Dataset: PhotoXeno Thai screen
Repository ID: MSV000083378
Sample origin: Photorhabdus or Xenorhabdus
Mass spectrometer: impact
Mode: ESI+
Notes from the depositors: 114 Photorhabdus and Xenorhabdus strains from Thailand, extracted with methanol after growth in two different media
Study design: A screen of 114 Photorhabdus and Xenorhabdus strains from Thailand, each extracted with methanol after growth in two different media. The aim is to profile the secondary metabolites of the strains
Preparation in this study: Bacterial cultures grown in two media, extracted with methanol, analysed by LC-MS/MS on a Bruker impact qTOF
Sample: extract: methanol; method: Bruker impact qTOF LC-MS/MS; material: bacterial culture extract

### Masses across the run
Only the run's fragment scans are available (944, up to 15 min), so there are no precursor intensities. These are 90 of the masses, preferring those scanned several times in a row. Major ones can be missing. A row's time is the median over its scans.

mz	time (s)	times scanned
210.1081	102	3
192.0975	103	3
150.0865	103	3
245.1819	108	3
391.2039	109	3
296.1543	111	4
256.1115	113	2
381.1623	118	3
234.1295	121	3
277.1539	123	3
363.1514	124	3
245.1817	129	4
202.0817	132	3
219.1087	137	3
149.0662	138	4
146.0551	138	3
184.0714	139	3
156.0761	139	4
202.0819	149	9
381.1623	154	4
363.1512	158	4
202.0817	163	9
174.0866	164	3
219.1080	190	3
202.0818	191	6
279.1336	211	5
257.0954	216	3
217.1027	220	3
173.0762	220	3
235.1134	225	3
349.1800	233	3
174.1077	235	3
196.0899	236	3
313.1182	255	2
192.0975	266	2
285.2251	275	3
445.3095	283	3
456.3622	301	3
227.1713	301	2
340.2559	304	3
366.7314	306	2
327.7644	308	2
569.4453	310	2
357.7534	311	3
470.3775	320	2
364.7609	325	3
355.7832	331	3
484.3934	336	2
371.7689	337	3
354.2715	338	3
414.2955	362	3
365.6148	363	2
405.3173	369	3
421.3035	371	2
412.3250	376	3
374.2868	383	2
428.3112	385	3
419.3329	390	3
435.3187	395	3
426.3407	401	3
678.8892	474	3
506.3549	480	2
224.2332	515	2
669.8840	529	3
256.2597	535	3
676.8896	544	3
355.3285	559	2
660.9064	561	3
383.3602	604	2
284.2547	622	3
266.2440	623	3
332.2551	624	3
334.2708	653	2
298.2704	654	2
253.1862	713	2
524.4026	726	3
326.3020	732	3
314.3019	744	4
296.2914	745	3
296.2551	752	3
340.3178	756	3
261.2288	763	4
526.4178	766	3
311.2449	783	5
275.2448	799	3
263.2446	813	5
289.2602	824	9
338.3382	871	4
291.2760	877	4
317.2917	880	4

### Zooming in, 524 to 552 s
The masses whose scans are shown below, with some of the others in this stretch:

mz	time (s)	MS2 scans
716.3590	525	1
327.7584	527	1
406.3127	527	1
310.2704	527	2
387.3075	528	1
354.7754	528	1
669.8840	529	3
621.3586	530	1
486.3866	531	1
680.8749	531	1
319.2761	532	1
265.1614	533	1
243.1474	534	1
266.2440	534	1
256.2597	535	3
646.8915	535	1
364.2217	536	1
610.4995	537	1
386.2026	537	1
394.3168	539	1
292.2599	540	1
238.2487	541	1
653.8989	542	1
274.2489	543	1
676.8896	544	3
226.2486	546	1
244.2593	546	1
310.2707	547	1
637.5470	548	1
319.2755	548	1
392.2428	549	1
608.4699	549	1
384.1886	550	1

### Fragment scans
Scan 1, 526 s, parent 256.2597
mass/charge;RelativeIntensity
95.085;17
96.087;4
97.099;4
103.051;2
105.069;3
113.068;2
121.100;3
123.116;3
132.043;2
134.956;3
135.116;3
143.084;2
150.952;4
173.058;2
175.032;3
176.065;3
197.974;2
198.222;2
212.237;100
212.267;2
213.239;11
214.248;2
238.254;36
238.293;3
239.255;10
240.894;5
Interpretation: Tentative composition C16H34NO+. (p = 0.59).
Assigned peaks: 95.085 C7H11+; 97.099 C7H13+; 212.237 C14H30N+ loss of C2H4O; 238.254 C16H32N+ loss of H2O

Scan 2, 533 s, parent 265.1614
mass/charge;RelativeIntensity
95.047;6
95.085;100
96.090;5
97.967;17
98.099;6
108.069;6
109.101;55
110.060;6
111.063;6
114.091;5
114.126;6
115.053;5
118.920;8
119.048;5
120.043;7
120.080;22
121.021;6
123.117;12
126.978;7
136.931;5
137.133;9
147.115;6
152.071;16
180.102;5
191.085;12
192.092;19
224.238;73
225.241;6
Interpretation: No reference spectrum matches. Formula: undetermined. By mass alone: 137.133 C10H17+, 123.117 C9H15+, 114.126 C7H16N+.

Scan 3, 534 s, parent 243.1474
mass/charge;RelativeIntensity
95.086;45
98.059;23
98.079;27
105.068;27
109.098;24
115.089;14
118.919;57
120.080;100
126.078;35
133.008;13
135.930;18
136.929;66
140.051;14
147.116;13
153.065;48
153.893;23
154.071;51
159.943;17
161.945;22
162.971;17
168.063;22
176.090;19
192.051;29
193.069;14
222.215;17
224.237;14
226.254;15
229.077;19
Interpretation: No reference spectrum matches. Formula: undetermined. By mass alone: 95.086 C7H11+.

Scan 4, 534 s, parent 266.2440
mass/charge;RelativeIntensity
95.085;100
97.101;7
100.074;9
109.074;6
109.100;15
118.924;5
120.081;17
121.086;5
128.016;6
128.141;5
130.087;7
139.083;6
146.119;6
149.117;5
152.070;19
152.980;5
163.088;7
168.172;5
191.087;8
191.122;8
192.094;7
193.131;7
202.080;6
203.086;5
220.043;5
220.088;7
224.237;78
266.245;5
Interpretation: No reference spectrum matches. Formula candidates: C17H32NO+, score 0.38.

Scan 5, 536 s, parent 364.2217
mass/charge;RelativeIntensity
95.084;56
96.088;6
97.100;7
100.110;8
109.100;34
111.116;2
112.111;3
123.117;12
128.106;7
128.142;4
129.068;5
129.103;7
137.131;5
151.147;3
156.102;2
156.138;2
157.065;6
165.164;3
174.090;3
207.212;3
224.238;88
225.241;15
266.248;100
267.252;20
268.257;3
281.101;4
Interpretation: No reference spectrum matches. Formula: undetermined. Precursor loses H3PO4 to 266.248. By mass alone: 100.110 C6H14N+, 97.100 C7H13+.

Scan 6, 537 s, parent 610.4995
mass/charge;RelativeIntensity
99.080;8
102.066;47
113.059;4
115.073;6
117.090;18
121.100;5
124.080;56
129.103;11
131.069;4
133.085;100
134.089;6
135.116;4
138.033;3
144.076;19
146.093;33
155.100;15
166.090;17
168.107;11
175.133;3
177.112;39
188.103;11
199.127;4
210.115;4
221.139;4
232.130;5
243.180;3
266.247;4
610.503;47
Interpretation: Ion C36H68NO6+, likely [M+NH4]+ of C36H64O6; structure open. This scan alone may not settle the call. (p = 0.92).
Assigned peaks: 99.080 C6H11O+; 113.059 C6H9O2+; 115.073 C6H11O2+; 117.090 C6H13O2+; 121.100 C9H13+; 232.130 C14H18NO2+; 266.247 C17H32NO+; 610.503 precursor

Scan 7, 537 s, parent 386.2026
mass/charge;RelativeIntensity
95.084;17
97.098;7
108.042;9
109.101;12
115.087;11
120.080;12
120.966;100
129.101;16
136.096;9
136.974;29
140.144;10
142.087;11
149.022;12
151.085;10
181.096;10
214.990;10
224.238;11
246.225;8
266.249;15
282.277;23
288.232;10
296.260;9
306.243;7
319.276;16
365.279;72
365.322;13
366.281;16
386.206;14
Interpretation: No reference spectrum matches. Formula: undetermined. By mass alone: 142.087 C7H12NO2+, 140.144 C9H18N+, 115.087 C5H11N2O+, 109.101 C8H13+.

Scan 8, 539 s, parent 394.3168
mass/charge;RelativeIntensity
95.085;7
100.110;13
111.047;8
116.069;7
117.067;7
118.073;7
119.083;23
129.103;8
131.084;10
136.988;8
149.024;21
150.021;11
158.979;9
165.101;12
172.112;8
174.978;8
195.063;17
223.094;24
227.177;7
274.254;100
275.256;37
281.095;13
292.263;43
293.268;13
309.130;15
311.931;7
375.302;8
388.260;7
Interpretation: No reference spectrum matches. Formula: undetermined. By mass alone: 116.069 C5H10NO2+, 100.110 C6H14N+.

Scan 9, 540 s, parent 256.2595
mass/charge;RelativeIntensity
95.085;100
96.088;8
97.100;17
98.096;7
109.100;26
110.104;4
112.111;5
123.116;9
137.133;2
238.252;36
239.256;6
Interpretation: Tentative composition C16H34NO+. Another ion of the same compound would help confirm this. (p = 0.64).
Assigned peaks: 95.085 C7H11+; 97.100 C7H13+; 98.096 C6H12N+; 109.100 C8H13+; 112.111 C7H14N+; 123.116 C9H15+; 238.252 C16H32N+ loss of H2O

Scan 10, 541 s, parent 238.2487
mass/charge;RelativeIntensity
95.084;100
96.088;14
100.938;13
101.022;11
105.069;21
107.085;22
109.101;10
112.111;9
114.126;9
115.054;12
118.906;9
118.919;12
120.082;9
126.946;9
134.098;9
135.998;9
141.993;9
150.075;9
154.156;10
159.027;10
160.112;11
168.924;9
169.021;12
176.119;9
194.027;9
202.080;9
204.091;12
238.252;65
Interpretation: Tentative composition C16H32N+. This scan alone may not settle the call. (p = 0.80).
Assigned peaks: 95.084 C7H11+; 107.085 C8H11+; 109.101 C8H13+; 112.111 C7H14N+; 114.126 C7H16N+; 154.156 C10H20N+ loss of C6H12; 238.252 precursor

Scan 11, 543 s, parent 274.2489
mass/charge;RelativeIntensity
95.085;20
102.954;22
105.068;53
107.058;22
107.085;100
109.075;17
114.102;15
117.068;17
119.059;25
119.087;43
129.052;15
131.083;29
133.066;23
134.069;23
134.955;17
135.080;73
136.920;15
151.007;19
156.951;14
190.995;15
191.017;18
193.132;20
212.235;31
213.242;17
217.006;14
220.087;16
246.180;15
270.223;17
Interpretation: Tentative composition C19H32N+. Another ion of the same compound would help confirm this. Much of the strong signal is not assigned to this ion.

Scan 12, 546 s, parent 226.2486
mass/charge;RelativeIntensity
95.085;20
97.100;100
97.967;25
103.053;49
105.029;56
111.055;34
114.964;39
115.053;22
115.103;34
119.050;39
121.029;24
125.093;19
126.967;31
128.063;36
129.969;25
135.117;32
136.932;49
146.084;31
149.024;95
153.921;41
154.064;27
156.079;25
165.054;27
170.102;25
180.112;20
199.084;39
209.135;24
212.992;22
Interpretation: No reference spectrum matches. Formula: undetermined.

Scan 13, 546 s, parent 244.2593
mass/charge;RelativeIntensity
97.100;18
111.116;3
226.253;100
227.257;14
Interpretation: Tentative composition C15H34NO+. This scan alone may not settle the call. (p = 0.51).
Assigned peaks: 97.100 C7H13+; 226.253 C15H32N+ loss of H2O

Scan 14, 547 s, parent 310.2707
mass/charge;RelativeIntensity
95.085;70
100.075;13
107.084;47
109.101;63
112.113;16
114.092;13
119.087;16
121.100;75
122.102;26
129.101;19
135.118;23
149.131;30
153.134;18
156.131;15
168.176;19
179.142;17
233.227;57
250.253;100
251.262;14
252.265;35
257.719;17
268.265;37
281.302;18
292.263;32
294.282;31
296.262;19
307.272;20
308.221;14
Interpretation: Composition C19H36NO2+; not identified further. (p = 0.97).
Assigned peaks: 95.085 C7H11+; 100.075 C5H10NO+; 107.084 C8H11+; 109.101 C8H13+; 114.092 C6H12NO+; 121.100 C9H13+; 135.118 C10H15+; 149.131 C11H17+; 179.142 C12H19O+; 233.227 C17H29+ loss of C2H7NO2; 250.253 C17H32N+ loss of C2H4O2; 252.265 C17H34N+ loss of C2H2O2; 292.263 C19H34NO+ loss of H2O

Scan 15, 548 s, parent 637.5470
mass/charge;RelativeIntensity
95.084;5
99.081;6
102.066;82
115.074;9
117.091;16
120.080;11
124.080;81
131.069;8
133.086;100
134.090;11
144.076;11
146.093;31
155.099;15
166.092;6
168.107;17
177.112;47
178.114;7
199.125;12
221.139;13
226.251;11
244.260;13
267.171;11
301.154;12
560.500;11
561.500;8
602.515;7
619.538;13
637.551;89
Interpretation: Tentative composition C38H73N2O5+. (p = 0.55).
Assigned peaks: 95.084 C7H11+; 99.081 C6H11O+; 115.074 C6H11O2+; 117.091 C6H13O2+; 120.080 C8H10N+; 131.069 C6H11O3+; 226.251 C15H32N+; 244.260 C15H34NO+; 560.500 C36H66NO3+ loss of C2H7NO2; 561.500 C35H65N2O3+ loss of C3H8O2; 602.515 C38H68NO4+ loss of H2O + NH3; 619.538 C38H71N2O4+ loss of H2O; 637.551 precursor

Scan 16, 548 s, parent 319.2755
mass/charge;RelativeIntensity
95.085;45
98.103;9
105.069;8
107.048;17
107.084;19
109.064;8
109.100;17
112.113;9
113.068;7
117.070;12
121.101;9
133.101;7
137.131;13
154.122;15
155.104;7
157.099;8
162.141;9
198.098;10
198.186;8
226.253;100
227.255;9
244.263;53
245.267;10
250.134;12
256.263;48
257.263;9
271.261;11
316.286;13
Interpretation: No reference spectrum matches. Formula candidates: C20H35N2O+, score 0.08. By mass alone: 112.113 C7H14N+.

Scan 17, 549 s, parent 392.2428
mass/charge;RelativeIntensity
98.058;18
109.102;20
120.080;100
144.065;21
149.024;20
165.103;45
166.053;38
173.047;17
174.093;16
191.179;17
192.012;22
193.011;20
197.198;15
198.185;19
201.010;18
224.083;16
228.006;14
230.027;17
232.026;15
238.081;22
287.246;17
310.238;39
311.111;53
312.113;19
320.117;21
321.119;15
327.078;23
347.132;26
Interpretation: Composition C19H38NO5S+; not identified further. This scan alone may not settle the call.

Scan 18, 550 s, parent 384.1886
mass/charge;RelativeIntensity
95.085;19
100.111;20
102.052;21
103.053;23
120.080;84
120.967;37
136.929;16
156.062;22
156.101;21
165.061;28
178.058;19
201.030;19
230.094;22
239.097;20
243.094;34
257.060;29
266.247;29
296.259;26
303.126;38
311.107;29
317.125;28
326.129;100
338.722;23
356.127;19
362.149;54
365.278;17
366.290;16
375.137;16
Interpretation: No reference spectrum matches. Formula: undetermined. By mass alone: 100.111 C6H14N+.

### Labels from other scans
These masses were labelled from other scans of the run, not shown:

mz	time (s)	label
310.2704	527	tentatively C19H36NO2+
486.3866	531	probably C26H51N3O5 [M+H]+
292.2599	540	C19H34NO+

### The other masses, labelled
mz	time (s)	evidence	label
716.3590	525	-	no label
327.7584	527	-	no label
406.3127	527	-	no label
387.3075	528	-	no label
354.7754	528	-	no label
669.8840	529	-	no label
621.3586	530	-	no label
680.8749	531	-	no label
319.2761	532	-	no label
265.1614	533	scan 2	no label
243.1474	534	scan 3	no label
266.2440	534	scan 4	no label
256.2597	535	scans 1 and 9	tentatively C16H34NO+
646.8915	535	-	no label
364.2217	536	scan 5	no label
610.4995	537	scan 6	probably C36H64O6 [M+NH4]+
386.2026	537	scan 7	no label
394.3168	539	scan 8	no label
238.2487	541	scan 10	tentatively C16H32N+
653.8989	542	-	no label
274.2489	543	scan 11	tentatively C19H32N+ (the spectrum may be mixed)
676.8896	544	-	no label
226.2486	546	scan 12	no label
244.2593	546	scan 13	tentatively C15H34NO+
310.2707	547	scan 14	C19H36NO2+
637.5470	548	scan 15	tentatively C38H73N2O5+
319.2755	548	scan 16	no label
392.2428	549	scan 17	probably C19H38NO5S+
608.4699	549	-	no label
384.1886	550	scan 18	no label